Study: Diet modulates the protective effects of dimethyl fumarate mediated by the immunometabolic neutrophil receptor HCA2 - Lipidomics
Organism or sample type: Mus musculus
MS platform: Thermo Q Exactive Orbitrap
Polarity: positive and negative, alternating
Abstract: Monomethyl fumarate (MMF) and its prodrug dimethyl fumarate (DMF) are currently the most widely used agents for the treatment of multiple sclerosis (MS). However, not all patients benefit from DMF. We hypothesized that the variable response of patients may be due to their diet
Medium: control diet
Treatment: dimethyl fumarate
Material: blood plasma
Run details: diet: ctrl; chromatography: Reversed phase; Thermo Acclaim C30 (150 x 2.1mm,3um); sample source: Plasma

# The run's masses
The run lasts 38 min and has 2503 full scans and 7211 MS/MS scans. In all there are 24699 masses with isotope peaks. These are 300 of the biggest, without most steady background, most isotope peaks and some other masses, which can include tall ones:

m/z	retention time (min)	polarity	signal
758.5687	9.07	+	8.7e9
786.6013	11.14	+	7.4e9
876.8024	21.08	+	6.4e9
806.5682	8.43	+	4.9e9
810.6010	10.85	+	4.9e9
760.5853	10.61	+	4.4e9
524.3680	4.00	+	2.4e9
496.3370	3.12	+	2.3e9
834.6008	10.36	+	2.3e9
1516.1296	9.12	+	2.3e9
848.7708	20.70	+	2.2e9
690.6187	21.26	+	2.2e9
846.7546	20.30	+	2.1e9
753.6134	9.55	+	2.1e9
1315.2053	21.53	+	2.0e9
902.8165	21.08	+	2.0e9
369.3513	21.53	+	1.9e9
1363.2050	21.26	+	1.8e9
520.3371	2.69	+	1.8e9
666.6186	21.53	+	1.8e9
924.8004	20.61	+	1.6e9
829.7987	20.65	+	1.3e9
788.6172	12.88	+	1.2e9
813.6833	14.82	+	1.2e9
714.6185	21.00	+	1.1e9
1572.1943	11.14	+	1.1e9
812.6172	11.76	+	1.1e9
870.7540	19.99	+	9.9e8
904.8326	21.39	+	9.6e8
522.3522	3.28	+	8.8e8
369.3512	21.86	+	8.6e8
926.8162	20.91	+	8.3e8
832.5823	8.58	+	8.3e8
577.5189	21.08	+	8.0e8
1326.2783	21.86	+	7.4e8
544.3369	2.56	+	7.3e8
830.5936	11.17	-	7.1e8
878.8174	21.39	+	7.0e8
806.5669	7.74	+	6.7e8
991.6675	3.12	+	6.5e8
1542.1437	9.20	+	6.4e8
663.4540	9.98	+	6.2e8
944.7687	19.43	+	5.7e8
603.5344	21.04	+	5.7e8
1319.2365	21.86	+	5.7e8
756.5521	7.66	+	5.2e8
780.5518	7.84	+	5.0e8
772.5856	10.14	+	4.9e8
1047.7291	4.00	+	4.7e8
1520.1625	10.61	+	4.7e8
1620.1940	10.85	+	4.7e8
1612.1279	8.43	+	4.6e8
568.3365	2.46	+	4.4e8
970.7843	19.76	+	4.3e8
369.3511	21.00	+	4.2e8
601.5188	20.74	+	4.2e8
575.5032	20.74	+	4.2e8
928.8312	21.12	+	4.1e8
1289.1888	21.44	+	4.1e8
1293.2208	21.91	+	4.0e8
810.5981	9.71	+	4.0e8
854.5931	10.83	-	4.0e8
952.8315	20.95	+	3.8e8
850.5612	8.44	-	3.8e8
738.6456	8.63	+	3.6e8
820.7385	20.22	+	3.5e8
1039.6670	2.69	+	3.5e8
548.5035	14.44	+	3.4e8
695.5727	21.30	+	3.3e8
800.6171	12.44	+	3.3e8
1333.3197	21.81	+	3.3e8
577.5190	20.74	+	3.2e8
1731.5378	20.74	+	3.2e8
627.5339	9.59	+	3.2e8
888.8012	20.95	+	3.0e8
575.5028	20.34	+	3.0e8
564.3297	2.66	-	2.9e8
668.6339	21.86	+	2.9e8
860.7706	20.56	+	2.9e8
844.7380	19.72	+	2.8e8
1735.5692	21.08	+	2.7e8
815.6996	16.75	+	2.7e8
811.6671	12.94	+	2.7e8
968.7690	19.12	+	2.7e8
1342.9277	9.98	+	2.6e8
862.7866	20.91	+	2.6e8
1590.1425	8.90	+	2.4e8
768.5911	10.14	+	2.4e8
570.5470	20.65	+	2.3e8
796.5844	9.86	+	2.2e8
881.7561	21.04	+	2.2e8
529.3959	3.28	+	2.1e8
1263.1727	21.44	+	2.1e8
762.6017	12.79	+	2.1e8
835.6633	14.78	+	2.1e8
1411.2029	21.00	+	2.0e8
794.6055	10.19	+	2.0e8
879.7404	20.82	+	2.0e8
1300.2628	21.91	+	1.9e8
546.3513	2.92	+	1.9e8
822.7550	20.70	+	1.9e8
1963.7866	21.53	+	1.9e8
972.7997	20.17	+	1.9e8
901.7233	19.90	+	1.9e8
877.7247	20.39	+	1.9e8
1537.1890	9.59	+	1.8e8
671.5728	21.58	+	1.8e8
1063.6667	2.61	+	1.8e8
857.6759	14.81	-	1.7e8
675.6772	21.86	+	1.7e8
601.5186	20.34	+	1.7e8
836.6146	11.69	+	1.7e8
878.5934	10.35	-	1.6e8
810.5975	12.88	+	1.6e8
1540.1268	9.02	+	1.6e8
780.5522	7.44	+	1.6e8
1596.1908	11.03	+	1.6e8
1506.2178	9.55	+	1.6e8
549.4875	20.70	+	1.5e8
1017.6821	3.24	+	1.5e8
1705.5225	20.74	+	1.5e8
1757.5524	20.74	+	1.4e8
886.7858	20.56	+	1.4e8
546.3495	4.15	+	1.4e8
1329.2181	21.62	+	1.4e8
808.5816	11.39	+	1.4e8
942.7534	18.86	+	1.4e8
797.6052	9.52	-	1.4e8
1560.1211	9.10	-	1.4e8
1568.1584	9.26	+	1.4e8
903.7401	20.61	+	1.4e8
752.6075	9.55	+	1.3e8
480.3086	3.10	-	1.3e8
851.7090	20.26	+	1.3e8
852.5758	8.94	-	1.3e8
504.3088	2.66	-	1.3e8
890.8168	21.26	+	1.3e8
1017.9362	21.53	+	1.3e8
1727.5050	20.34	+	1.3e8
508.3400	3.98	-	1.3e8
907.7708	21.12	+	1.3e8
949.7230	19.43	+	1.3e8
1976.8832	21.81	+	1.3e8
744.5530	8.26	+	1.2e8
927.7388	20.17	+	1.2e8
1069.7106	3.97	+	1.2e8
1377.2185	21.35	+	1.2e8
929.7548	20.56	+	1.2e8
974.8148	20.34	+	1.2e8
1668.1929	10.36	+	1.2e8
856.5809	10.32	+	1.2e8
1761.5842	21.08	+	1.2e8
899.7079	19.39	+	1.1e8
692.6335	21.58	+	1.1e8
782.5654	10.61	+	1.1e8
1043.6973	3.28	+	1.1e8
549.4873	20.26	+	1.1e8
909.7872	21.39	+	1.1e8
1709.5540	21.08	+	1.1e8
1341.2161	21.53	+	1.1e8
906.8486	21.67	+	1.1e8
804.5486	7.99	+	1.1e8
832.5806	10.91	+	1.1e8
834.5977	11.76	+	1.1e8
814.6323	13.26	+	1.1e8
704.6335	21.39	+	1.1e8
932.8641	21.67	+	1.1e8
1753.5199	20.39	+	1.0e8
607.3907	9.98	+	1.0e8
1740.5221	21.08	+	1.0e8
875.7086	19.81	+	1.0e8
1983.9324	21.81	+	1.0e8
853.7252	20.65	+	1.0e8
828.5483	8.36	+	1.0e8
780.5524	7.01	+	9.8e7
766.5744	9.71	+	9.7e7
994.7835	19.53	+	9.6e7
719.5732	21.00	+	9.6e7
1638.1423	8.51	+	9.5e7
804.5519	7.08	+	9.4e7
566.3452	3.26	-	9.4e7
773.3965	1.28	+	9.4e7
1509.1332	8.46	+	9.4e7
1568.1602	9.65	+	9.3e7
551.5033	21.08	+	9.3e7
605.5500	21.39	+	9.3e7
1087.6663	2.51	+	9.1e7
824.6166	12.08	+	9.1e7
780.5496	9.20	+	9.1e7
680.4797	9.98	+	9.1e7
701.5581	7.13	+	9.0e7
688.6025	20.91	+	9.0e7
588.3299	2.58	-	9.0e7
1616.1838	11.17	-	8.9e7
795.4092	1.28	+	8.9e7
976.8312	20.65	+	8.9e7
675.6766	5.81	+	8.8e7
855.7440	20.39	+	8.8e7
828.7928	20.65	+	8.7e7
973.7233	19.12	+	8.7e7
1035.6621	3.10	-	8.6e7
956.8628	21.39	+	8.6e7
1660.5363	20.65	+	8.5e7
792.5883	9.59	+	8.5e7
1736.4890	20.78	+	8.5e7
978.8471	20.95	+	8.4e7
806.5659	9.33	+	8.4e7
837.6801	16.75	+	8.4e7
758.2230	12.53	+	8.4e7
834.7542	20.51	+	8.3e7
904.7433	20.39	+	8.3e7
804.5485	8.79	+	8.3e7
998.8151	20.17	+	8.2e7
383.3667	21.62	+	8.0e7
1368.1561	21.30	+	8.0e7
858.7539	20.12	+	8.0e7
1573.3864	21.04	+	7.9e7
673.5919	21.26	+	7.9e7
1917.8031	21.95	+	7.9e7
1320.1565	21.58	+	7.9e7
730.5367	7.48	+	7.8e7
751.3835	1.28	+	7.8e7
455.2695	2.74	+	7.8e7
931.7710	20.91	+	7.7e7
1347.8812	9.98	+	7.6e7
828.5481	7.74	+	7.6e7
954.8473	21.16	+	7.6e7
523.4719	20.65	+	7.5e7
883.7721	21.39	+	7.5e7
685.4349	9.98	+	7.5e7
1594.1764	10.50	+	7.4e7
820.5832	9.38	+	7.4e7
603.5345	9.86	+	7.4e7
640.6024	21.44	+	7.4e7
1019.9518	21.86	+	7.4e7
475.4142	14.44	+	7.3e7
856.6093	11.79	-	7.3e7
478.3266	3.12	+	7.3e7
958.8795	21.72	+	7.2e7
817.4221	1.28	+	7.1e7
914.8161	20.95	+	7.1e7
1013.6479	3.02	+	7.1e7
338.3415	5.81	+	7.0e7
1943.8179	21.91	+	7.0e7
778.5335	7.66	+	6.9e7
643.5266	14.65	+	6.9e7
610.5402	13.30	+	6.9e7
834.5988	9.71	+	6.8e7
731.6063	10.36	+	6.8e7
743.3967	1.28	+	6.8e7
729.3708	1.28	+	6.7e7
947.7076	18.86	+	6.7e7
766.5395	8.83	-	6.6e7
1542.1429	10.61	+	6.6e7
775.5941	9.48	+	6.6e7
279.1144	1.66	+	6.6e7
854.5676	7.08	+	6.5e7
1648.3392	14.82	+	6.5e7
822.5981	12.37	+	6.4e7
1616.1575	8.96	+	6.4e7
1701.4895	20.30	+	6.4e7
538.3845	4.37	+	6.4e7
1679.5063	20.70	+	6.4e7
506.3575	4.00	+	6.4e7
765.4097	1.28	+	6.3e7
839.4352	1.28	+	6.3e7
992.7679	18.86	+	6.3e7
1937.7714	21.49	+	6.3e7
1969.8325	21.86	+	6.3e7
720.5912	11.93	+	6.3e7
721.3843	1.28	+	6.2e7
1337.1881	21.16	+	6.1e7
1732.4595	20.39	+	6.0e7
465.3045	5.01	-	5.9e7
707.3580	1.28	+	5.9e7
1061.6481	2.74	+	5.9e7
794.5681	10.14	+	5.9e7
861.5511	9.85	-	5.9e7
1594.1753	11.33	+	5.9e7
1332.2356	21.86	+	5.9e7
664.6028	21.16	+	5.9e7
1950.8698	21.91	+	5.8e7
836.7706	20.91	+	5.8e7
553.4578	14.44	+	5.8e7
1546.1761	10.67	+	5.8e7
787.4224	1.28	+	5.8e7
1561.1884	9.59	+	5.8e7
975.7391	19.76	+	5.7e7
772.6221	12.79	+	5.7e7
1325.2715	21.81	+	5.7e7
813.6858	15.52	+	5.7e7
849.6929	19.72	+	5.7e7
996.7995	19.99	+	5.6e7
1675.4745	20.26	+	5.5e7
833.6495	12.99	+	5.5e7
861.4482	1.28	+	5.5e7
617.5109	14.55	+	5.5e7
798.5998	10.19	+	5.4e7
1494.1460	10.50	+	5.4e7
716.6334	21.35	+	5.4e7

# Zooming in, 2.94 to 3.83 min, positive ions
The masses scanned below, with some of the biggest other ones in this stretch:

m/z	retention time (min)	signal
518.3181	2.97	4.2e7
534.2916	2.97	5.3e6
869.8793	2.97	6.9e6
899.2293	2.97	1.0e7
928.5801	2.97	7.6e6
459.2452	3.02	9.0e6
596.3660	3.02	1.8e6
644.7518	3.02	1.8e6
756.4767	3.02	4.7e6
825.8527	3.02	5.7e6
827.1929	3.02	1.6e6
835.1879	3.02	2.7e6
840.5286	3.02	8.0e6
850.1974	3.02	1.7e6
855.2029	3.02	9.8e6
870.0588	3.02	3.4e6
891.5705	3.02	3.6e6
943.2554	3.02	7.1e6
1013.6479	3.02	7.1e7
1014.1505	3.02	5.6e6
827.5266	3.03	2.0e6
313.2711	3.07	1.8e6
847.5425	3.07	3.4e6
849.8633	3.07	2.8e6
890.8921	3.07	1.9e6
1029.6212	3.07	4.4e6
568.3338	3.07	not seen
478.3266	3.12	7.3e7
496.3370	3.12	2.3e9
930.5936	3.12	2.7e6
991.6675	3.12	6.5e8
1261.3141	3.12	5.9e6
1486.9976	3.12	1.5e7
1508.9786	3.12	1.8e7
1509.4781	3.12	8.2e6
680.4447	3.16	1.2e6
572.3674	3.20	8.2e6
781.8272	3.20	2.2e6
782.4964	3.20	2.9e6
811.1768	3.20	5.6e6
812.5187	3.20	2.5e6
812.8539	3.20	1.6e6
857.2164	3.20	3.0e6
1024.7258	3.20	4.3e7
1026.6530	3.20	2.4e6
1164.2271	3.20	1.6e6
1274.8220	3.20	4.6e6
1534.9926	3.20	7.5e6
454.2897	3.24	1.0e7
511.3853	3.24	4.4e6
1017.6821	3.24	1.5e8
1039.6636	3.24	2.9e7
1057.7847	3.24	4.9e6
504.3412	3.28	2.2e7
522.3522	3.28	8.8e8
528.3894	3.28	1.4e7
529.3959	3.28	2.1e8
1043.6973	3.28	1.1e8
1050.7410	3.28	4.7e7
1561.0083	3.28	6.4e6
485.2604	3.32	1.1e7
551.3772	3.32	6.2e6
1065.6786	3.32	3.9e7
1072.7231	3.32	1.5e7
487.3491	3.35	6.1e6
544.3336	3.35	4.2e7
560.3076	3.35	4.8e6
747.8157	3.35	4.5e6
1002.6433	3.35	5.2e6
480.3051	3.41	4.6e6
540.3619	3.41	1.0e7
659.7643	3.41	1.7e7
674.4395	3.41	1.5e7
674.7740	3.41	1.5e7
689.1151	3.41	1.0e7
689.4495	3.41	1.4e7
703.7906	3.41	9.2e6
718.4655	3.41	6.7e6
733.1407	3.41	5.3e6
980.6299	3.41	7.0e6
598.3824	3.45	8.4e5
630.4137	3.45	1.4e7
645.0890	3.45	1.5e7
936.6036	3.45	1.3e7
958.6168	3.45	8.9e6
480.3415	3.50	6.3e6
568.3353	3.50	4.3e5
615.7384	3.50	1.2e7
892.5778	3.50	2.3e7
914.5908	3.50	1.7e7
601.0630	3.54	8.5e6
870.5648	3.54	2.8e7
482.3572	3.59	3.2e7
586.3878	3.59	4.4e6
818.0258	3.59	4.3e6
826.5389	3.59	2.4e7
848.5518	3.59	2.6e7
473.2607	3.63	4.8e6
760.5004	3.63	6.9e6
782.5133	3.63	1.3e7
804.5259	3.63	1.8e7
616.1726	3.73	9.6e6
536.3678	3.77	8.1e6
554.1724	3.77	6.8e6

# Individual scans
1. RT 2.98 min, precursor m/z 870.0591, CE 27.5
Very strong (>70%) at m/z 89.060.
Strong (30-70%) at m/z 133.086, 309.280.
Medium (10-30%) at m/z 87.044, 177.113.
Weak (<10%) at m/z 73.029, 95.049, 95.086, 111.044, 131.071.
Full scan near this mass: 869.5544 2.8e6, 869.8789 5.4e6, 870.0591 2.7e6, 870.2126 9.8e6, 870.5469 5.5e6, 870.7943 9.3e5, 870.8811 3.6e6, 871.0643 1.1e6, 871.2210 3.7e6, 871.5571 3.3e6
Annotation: By mass alone: 95.086 C7H11+, 89.060 C4H9O2+, 87.044 C4H7O2+, 73.029 C3H5O2+. Commonly read as 89.060 (polyethylene glycol unit), though other structures fit. Formula: undetermined. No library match. The spectrum may be mixed.

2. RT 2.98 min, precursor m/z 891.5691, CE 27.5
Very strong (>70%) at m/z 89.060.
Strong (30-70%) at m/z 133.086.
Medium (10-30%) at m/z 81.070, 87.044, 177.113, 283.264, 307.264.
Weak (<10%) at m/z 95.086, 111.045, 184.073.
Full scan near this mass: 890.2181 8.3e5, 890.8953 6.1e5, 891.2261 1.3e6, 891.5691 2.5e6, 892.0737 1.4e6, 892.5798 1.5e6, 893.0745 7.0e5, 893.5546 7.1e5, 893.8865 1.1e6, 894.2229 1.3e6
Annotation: By mass alone: 95.086 C7H11+, 89.060 C4H9O2+, 87.044 C4H7O2+, 81.070 C6H9+. Commonly read as 89.060 (polyethylene glycol unit), though other structures fit. Formula: undetermined. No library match.

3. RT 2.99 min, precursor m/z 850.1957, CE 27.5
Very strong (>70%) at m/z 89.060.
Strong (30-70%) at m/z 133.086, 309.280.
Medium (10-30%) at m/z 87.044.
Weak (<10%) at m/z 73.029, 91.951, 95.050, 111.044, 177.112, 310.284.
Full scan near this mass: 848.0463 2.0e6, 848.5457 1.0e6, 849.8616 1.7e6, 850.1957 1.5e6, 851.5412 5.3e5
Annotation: By mass alone: 89.060 C4H9O2+, 87.044 C4H7O2+, 73.029 C3H5O2+. Commonly read as 89.060 (polyethylene glycol unit), though other structures fit. Formula: undetermined. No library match. The spectrum may be mixed.

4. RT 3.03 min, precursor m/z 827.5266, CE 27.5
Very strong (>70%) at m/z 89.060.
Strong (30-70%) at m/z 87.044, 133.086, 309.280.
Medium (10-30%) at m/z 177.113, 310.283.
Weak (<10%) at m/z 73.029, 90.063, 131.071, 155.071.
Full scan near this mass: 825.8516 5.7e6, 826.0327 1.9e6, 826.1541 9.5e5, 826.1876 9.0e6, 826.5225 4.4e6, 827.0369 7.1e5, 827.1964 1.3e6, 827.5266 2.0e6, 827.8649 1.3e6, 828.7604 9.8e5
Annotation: By mass alone: 89.060 C4H9O2+, 87.044 C4H7O2+, 73.029 C3H5O2+. Commonly read as 89.060 (polyethylene glycol unit), though other structures fit. Formula: undetermined. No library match. The spectrum may be mixed.

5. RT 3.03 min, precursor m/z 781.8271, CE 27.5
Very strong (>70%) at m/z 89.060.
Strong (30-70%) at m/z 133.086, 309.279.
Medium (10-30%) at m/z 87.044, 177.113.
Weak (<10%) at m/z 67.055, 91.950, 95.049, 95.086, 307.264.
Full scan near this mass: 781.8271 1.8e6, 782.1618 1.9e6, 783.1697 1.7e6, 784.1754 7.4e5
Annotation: By mass alone: 95.086 C7H11+, 89.060 C4H9O2+, 87.044 C4H7O2+, 67.055 C5H7+. Commonly read as 89.060 (polyethylene glycol unit), though other structures fit. Formula: undetermined. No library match. The spectrum may be mixed.

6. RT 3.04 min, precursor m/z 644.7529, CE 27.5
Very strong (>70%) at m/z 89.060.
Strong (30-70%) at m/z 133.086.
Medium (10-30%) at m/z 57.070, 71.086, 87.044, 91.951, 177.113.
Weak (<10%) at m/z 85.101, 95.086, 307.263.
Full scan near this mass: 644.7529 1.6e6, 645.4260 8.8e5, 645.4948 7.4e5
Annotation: By mass alone: 95.086 C7H11+, 89.060 C4H9O2+, 87.044 C4H7O2+, 85.101 C6H13+, 71.086 C5H11+, 57.070 C4H9+. Commonly read as 89.060 (polyethylene glycol unit), though other structures fit. Formula: undetermined. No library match.

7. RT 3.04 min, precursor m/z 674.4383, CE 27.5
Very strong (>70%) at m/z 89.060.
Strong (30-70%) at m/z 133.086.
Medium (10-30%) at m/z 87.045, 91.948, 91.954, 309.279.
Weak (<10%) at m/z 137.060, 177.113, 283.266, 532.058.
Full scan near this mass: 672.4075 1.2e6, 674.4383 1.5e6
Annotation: By mass alone: 89.060 C4H9O2+, 87.045 C4H7O2+. Commonly read as 89.060 (polyethylene glycol unit), though other structures fit. Formula: undetermined. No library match.

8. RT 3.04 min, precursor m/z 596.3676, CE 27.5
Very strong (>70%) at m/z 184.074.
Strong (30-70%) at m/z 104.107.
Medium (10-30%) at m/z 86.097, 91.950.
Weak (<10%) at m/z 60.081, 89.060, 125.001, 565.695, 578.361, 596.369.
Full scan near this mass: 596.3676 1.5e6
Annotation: [M+H]+ of LPC 24:6, C32H54NO7P (rule-based lipid annotation).
Annotated peaks: m/z 596.369 C32H55NO7P+ precursor; m/z 578.361 C32H53NO6P+; m/z 184.074 C5H15NO4P+; m/z 104.107 C5H14NO+; m/z 86.097 C5H12N+

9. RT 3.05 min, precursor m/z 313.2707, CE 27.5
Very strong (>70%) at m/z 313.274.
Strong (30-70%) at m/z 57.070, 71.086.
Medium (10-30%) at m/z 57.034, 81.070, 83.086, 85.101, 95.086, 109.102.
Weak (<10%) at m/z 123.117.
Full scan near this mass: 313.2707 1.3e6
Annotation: By mass alone: 109.102 C8H13+, 95.086 C7H11+, 85.101 C6H13+, 83.086 C6H11+, 81.070 C6H9+, 71.086 C5H11+, 57.070 C4H9+, 57.034 C3H5O+. Formula: undetermined. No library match.

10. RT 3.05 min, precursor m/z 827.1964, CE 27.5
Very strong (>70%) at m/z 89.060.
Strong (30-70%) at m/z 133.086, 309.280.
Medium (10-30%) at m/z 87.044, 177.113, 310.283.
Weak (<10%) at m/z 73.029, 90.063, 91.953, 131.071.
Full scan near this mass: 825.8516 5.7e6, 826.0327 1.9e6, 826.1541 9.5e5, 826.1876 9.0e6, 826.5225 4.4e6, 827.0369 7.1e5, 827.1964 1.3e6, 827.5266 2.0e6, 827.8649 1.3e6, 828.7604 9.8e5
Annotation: By mass alone: 89.060 C4H9O2+, 87.044 C4H7O2+, 73.029 C3H5O2+. Commonly read as 89.060 (polyethylene glycol unit), though other structures fit. Formula: undetermined. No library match. The spectrum may be mixed.

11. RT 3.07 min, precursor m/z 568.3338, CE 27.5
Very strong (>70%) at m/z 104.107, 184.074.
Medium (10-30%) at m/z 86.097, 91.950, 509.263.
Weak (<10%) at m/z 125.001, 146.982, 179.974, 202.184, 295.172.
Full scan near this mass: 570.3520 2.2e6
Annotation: The ion is C28H52NNaO7P+. (p = 0.92).
Annotated peaks: m/z 509.263 C25H43NaO7P+; m/z 295.172 C20H23O2+; m/z 146.982 C2H5NaO4P+; m/z 104.107 C5H14NO+; m/z 86.097 C5H12N+

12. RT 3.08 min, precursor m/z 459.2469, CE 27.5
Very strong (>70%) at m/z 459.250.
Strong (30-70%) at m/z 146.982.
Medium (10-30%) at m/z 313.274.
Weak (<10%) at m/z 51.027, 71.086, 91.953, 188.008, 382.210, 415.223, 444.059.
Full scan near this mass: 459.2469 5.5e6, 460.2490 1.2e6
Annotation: Likely formula C21H41O7P ([M+Na]+, ion C21H41NaO7P+). (p = 0.75).
Structure candidates for C21H41O7P [M+Na]+, most likely first: 0.25 C=COP(=O)(O)OCC(O)COC(=O)CCCCCCCCCCCCCCC; 0.10 CCCCCCCCCCCCCCCC(=O)OCC(O)COP1(=O)OCCO1 (in silico); 0.65 something else
Annotated peaks: m/z 459.250 C21H41NaO7P+ precursor; m/z 313.274 C19H37O3+; m/z 146.982 C2H5NaO4P+; m/z 71.086 C5H11+

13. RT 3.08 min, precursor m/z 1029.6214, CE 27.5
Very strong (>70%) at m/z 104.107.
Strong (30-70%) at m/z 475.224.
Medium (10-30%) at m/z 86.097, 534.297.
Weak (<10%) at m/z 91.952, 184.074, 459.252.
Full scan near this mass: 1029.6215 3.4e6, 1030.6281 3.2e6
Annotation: By mass alone: 104.107 C5H14NO+, 86.097 C5H12N+. Commonly read as 104.107 (choline), though other structures fit. Formula: undetermined. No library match.

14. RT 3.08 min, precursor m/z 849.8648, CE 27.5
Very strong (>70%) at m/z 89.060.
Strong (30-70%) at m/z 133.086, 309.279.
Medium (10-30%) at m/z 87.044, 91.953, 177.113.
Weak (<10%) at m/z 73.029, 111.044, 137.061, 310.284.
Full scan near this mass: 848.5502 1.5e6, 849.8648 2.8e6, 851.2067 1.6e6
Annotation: By mass alone: 89.060 C4H9O2+, 87.044 C4H7O2+, 73.029 C3H5O2+. Commonly read as 89.060 (polyethylene glycol unit), though other structures fit. Formula: undetermined. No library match.

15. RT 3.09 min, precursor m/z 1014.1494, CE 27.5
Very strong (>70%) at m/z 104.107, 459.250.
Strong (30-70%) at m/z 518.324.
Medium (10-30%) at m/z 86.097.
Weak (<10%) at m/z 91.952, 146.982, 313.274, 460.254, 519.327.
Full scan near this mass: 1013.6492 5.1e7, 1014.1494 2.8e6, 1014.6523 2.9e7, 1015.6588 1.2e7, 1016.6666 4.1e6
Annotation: By mass alone: 104.107 C5H14NO+, 86.097 C5H12N+. Commonly read as 104.107 (choline), though other structures fit. Formula: undetermined. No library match.

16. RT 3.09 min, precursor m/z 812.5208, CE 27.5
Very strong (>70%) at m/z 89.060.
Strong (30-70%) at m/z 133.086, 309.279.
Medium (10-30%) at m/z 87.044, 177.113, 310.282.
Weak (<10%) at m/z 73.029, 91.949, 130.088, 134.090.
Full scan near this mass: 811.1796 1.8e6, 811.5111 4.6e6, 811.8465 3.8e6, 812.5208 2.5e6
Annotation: Best ion formula, uncertain: C36H78NO18+. This spectrum alone may not be enough to confirm it. (p = 0.66).
Annotated peaks: m/z 309.279 C20H37O2+; m/z 177.113 C8H17O4+; m/z 133.086 C6H13O3+; m/z 89.060 C4H9O2+; m/z 87.044 C4H7O2+; m/z 73.029 C3H5O2+

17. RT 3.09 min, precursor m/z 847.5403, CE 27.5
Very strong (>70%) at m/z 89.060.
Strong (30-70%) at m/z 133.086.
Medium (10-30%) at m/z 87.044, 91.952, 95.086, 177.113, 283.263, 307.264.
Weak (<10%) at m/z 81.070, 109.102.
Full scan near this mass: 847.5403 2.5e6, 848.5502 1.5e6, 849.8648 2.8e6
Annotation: By mass alone: 109.102 C8H13+, 95.086 C7H11+, 89.060 C4H9O2+, 87.044 C4H7O2+, 81.070 C6H9+. Commonly read as 89.060 (polyethylene glycol unit), though other structures fit. Formula: undetermined. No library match.

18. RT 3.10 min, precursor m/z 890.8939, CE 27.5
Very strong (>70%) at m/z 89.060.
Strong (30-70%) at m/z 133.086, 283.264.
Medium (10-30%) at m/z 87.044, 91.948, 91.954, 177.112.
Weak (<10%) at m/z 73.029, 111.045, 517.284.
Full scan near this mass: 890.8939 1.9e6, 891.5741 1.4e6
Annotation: By mass alone: 89.060 C4H9O2+, 87.044 C4H7O2+, 73.029 C3H5O2+. Commonly read as 89.060 (polyethylene glycol unit), though other structures fit. Formula: undetermined. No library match.

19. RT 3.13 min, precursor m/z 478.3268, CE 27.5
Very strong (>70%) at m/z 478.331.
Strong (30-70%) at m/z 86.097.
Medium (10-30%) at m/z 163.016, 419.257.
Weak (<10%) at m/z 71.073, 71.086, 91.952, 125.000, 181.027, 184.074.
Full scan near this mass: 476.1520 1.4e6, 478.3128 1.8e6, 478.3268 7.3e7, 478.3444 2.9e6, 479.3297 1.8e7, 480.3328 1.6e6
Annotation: Likely the lipid LPC 16:0 (C24H50NO7P, [M+H-H2O]+). (p = 0.81).
Annotated peaks: m/z 478.331 C24H49NO6P+ precursor; m/z 419.257 C21H40O6P+; m/z 184.074 C5H15NO4P+; m/z 181.027 C5H10O5P+; m/z 163.016 C5H8O4P+; m/z 125.000 C2H6O4P+; m/z 86.097 C5H12N+

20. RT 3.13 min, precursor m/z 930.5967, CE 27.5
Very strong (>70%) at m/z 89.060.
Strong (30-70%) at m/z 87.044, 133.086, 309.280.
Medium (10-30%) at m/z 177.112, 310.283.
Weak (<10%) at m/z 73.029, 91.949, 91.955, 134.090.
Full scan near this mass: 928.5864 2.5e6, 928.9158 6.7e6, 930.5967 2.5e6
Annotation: By mass alone: 89.060 C4H9O2+, 87.044 C4H7O2+, 73.029 C3H5O2+. Commonly read as 89.060 (polyethylene glycol unit), though other structures fit. Formula: undetermined. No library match.

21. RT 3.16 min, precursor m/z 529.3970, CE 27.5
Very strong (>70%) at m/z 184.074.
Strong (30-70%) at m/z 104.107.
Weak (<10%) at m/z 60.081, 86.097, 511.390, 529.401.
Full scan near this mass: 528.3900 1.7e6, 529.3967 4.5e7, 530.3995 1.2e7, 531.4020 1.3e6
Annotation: Candidate ion formulas, none certain: C25H58N2O7P+, score 0.58; C32H53N2O4+, score 0.24; C30H54N2NaO4+, score 0.14. Assuming C25H58N2O7P+: peaks explained: 511.390 C25H56N2O6P+, 184.074 C5H15NO4P+, 104.107 C5H14NO+, 86.097 C5H12N+. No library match.

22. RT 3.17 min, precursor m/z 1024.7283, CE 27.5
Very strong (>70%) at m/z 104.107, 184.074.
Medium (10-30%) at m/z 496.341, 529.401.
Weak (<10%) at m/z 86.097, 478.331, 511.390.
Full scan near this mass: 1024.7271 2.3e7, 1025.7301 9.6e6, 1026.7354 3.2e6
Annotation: By mass alone: 104.107 C5H14NO+, 86.097 C5H12N+. Commonly read as 104.107 (choline), though other structures fit. Formula: undetermined. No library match.

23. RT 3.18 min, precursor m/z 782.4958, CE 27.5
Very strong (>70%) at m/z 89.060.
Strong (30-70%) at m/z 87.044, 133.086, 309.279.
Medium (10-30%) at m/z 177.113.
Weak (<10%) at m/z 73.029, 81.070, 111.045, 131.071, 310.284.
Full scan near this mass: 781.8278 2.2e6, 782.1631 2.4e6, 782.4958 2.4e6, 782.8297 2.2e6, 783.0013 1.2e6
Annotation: By mass alone: 89.060 C4H9O2+, 87.044 C4H7O2+, 81.070 C6H9+, 73.029 C3H5O2+. Commonly read as 89.060 (polyethylene glycol unit), though other structures fit. Formula: undetermined. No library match. The spectrum may be mixed.

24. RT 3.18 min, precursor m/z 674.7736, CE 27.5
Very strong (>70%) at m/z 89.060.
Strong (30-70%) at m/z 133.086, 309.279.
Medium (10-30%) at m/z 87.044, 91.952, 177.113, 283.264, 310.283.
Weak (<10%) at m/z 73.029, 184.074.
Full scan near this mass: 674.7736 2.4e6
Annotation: By mass alone: 89.060 C4H9O2+, 87.044 C4H7O2+, 73.029 C3H5O2+. Commonly read as 89.060 (polyethylene glycol unit), though other structures fit. Formula: undetermined. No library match.

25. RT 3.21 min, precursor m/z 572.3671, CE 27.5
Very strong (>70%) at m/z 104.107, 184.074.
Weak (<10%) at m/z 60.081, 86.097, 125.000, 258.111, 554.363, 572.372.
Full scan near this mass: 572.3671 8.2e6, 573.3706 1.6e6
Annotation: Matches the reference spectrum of LPC 22:4: C30H54NO7P, ion [M+H]+.
Annotated peaks: m/z 572.372 C30H55NO7P+ precursor; m/z 554.363 C30H53NO6P+; m/z 258.111 C8H21NO6P+; m/z 184.074 C5H15NO4P+; m/z 125.000 C2H6O4P+; m/z 104.107 C5H14NO+

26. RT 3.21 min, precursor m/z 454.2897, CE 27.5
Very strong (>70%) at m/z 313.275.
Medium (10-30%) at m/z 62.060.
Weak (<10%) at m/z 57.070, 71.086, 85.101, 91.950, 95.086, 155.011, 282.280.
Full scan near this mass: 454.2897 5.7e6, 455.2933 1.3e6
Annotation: Lipid LPE 16:0 (C21H44NO7P, [M+H]+), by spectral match.
Annotated peaks: m/z 313.275 C19H37O3+; m/z 282.280 C18H36NO+; m/z 155.011 C3H8O5P+; m/z 95.086 C7H11+; m/z 85.101 C6H13+; m/z 71.086 C5H11+; m/z 62.060 C2H8NO+; m/z 57.070 C4H9+

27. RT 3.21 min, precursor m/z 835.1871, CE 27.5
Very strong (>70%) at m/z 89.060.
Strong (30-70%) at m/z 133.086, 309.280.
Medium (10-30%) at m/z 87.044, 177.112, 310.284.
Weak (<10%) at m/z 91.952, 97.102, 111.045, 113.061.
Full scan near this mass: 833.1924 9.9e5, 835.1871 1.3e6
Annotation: By mass alone: 97.102 C7H13+, 89.060 C4H9O2+, 87.044 C4H7O2+. Commonly read as 89.060 (polyethylene glycol unit), though other structures fit. Formula: undetermined. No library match.

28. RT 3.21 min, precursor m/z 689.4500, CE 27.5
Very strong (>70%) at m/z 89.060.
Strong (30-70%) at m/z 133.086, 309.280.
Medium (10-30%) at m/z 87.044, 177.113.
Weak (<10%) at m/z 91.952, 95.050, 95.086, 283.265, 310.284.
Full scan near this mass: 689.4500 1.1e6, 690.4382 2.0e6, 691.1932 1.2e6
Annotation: By mass alone: 95.086 C7H11+, 89.060 C4H9O2+, 87.044 C4H7O2+. Commonly read as 89.060 (polyethylene glycol unit), though other structures fit. Candidate ion formulas, none certain: C36H65O12+, score 0.12. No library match.

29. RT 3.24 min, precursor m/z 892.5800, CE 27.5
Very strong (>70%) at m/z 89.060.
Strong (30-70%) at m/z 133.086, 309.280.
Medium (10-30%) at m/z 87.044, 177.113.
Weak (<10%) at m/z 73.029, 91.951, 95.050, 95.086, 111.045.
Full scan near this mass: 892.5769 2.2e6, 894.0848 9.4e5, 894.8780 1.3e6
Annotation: By mass alone: 95.086 C7H11+, 89.060 C4H9O2+, 87.044 C4H7O2+, 73.029 C3H5O2+. Commonly read as 89.060 (polyethylene glycol unit), though other structures fit. Formula: undetermined. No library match.

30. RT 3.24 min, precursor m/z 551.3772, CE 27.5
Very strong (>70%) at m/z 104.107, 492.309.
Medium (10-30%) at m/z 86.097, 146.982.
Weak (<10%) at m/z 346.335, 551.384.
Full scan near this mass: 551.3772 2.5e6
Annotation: By mass alone: 104.107 C5H14NO+, 86.097 C5H12N+. Commonly read as 104.107 (choline), though other structures fit. Formula: undetermined. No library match.

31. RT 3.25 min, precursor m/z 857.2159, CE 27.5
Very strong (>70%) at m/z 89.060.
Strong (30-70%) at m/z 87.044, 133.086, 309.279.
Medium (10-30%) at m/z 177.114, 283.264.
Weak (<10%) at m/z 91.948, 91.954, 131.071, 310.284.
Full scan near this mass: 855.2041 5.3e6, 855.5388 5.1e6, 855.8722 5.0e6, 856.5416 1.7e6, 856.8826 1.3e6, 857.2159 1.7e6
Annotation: By mass alone: 131.071 C6H11O3+, 89.060 C4H9O2+, 87.044 C4H7O2+. Commonly read as 89.060 (polyethylene glycol unit), though other structures fit. Formula: undetermined. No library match.

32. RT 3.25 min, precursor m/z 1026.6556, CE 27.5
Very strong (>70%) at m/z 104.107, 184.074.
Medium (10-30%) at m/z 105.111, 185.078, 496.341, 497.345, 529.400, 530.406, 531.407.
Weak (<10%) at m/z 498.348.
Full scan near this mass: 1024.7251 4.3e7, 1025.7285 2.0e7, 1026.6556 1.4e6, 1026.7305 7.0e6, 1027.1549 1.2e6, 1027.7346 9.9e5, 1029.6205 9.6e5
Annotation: By mass alone: 104.107 C5H14NO+. Commonly read as 104.107 (choline), though other structures fit. Formula: undetermined. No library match. The spectrum may be mixed.

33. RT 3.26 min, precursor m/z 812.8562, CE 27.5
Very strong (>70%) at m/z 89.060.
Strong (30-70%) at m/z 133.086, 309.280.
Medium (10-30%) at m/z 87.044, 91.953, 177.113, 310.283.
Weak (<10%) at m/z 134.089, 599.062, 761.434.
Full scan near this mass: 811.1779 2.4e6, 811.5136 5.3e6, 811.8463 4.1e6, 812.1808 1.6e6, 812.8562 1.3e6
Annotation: By mass alone: 89.060 C4H9O2+, 87.044 C4H7O2+. Commonly read as 89.060 (polyethylene glycol unit), though other structures fit. Formula: undetermined. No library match.

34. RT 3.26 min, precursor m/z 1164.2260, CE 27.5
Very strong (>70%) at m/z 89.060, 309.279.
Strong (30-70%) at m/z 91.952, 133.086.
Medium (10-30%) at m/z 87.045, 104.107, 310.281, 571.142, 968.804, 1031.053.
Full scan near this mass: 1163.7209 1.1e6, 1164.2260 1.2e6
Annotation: By mass alone: 104.107 C5H14NO+, 89.060 C4H9O2+, 87.045 C4H7O2+. Commonly read as 104.107 (choline), 89.060 (polyethylene glycol unit), though other structures fit. Formula: undetermined. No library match.

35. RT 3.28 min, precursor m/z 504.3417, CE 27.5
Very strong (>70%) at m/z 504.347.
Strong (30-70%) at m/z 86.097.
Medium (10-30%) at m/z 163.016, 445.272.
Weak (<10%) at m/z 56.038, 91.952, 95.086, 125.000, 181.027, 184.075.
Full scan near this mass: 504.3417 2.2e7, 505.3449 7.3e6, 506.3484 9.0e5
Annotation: Best ion formula, uncertain: C26H51NO6P+. (p = 0.84).
Annotated peaks: m/z 504.347 C26H51NO6P+ precursor; m/z 445.272 C23H42O6P+; m/z 184.075 C5H15NO4P+; m/z 181.027 C5H10O5P+; m/z 163.016 C5H8O4P+; m/z 125.000 C2H6O4P+; m/z 86.097 C5H12N+

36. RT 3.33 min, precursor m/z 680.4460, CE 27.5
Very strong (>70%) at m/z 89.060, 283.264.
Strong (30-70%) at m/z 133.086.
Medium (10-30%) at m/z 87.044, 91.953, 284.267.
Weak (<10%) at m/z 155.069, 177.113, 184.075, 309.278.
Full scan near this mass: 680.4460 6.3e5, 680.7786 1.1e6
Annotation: By mass alone: 89.060 C4H9O2+, 87.044 C4H7O2+. Commonly read as 89.060 (polyethylene glycol unit), though other structures fit. Formula: undetermined. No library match. The spectrum may be mixed.

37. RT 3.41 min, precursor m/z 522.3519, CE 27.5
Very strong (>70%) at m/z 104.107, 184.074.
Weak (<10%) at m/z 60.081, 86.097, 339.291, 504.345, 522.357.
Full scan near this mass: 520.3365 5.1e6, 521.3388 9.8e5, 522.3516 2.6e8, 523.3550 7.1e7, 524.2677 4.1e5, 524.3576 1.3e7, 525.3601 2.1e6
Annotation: Lipid LPC 18:1 (C26H52NO7P, [M+H]+), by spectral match.
Annotated peaks: m/z 522.357 C26H53NO7P+ precursor; m/z 504.345 C26H51NO6P+; m/z 339.291 C21H39O3+; m/z 184.074 C5H15NO4P+; m/z 104.107 C5H14NO+; m/z 86.097 C5H12N+; m/z 60.081 C3H10N+

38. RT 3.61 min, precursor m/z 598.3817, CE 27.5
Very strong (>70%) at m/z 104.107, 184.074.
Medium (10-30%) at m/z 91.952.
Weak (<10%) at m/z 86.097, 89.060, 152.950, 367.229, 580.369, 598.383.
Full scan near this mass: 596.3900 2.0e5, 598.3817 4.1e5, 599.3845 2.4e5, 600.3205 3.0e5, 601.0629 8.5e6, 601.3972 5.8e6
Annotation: Tentatively the lipid LPC 24:5 (C32H56NO7P, [M+H]+). This scan alone may not settle the call. (p = 0.63).
Annotated peaks: m/z 598.383 C32H57NO7P+ precursor; m/z 184.074 C5H15NO4P+; m/z 104.107 C5H14NO+; m/z 86.097 C5H12N+

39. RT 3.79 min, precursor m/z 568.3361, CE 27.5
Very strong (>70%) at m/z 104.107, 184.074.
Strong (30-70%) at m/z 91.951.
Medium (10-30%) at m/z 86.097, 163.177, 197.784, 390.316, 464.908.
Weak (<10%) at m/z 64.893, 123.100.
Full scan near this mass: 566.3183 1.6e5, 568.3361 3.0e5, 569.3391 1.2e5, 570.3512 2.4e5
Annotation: Tentatively the lipid LPC 22:6 (C30H50NO7P, [M+H]+). (p = 0.53).
Annotated peaks: m/z 184.074 C5H15NO4P+; m/z 104.107 C5H14NO+; m/z 86.097 C5H12N+

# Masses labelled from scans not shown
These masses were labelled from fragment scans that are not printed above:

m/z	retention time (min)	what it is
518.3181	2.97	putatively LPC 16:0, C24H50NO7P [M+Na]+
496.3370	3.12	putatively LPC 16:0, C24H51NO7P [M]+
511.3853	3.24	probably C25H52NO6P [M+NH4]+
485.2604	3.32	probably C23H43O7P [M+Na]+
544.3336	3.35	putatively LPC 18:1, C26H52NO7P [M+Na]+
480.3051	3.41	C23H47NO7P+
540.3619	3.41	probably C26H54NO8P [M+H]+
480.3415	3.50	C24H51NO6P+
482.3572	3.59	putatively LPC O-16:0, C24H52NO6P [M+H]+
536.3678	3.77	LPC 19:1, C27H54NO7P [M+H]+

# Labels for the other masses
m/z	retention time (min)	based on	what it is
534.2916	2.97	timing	probably [M+K]+ of the molecule that gives 518.3181 (putatively LPC 16:0)
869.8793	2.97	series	likely an ethoxylated polymer, in a series 44.026 Da apart in neutral mass
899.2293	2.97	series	likely an ethoxylated polymer, in a series 44.026 Da apart in neutral mass
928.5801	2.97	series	likely an ethoxylated polymer, in a series 44.026 Da apart in neutral mass
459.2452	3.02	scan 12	probably C21H41O7P [M+Na]+
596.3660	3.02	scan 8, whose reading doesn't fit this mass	unlabelled
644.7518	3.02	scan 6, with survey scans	probably an isotope peak of 644.4166
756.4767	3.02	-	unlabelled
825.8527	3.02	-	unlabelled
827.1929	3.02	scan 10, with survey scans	probably an isotope peak of 825.8527
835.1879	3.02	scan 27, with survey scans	probably an isotope peak of 834.8517
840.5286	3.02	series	likely an ethoxylated polymer, in a series 44.026 Da apart in neutral mass
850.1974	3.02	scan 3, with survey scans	probably an isotope peak of 849.8633
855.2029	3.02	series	likely an ethoxylated polymer, in a series 44.026 Da apart in neutral mass
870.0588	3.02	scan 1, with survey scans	probably an isotope peak of 869.5554
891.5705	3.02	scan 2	unlabelled
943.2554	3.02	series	likely an ethoxylated polymer, in a series 44.026 Da apart in neutral mass
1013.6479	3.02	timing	probably [2M+Na]+ of the molecule that gives 518.3181 (putatively LPC 16:0)
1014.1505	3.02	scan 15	unlabelled
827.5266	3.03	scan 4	unlabelled
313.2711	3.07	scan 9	unlabelled
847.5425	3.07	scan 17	unlabelled
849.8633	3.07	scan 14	unlabelled
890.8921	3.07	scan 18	unlabelled
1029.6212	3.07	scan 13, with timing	probably [2M+K]+ of the molecule that gives 478.3266 (likely LPC 16:0)
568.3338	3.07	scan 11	C28H52NNaO7P+ (not in the survey scan, so doubtful)
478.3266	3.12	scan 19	likely LPC 16:0, C24H50NO7P [M+H-H2O]+
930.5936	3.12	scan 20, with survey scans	probably an isotope peak of 929.9199
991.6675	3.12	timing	probably [2M+H]+ of the molecule that gives 478.3266 (likely LPC 16:0)
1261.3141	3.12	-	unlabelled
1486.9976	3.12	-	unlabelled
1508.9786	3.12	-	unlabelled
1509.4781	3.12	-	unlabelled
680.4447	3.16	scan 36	unlabelled
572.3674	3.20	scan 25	putatively LPC 22:4, C30H54NO7P [M+H]+
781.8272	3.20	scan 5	unlabelled
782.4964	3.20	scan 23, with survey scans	probably an isotope peak of 781.8272
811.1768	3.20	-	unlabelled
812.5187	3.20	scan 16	tentatively C36H78NO18+
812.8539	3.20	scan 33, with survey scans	probably an isotope peak of 812.5187
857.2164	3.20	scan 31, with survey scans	probably an isotope peak of 856.8818
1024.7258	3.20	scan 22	unlabelled
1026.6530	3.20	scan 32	unlabelled
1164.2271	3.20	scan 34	unlabelled
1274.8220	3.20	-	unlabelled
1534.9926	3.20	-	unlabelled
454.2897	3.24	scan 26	putatively LPE 16:0, C21H44NO7P [M+H]+
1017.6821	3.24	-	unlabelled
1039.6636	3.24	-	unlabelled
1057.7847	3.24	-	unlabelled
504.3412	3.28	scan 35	tentatively C26H51NO6P+
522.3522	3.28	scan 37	putatively LPC 18:1, C26H52NO7P [M+H]+
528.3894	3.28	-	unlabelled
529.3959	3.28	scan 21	unlabelled
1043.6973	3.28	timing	probably [2M+H]+ of the molecule that gives 522.3522 (putatively LPC 18:1)
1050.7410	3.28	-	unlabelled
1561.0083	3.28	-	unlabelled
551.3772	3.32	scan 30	unlabelled
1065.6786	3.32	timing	probably [2M+Na]+ of the molecule that gives 522.3522 (putatively LPC 18:1)
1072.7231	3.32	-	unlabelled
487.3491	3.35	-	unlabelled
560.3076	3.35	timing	probably [M+K]+ of the molecule that gives 544.3336 (putatively LPC 18:1)
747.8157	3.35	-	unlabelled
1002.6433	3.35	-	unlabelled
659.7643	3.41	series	likely an ethoxylated polymer, in a series 44.026 Da apart in neutral mass
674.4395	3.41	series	likely an ethoxylated polymer, in a series 44.026 Da apart in neutral mass
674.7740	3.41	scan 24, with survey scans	probably an isotope peak of 674.4395
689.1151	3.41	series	likely an ethoxylated polymer, in a series 44.026 Da apart in neutral mass
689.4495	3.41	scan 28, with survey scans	probably an isotope peak of 689.1151
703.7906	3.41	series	likely an ethoxylated polymer, in a series 44.026 Da apart in neutral mass
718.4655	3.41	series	likely an ethoxylated polymer, in a series 44.026 Da apart in neutral mass
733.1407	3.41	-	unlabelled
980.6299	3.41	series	likely an ethoxylated polymer, in a series 44.026 Da apart in neutral mass
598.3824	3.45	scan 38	tentatively LPC 24:5, C32H56NO7P [M+H]+
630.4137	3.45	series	likely an ethoxylated polymer, in a series 44.026 Da apart in neutral mass
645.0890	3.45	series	likely an ethoxylated polymer, in a series 44.026 Da apart in neutral mass
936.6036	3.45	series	likely an ethoxylated polymer, in a series 44.026 Da apart in neutral mass
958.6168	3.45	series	likely an ethoxylated polymer, in a series 44.026 Da apart in neutral mass
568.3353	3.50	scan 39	tentatively LPC 22:6, C30H50NO7P [M+H]+
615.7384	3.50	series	likely an ethoxylated polymer, in a series 44.026 Da apart in neutral mass
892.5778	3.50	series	likely an ethoxylated polymer, in a series 44.026 Da apart in neutral mass
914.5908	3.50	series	likely an ethoxylated polymer, in a series 44.026 Da apart in neutral mass
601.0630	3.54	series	likely an ethoxylated polymer, in a series 44.026 Da apart in neutral mass
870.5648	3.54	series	likely an ethoxylated polymer, in a series 44.026 Da apart in neutral mass
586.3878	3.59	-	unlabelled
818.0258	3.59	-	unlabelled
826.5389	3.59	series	likely an ethoxylated polymer, in a series 44.026 Da apart in neutral mass
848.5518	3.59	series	likely an ethoxylated polymer, in a series 44.026 Da apart in neutral mass
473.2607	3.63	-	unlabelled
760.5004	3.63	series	likely an ethoxylated polymer, in a series 44.026 Da apart in neutral mass
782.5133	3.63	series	likely an ethoxylated polymer, in a series 44.026 Da apart in neutral mass
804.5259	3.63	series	likely an ethoxylated polymer, in a series 44.026 Da apart in neutral mass
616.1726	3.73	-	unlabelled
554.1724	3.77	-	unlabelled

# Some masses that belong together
- At 2.97 min, 3 masses probably come from one molecule, putatively LPC 16:0 (C24H50NO7P): 518.3181 [M+Na]+, 534.2916 [M+K]+ and 1013.6479 [2M+Na]+.
- At 3.12 min, 3 masses probably come from one molecule, likely LPC 16:0 (C24H50NO7P): 478.3266 [M+H-H2O]+, 991.6675 [2M+H]+ and 1029.6212 [2M+K]+.
- At 3.28 min, 3 masses probably come from one molecule, putatively LPC 18:1 (C26H52NO7P): 522.3522 [M+H]+, 1043.6973 [2M+H]+ and 1065.6786 [2M+Na]+.
- At 3.35 min, 2 masses probably come from one molecule, putatively LPC 18:1 (C26H52NO7P): 544.3336 [M+Na]+ and 560.3076 [M+K]+.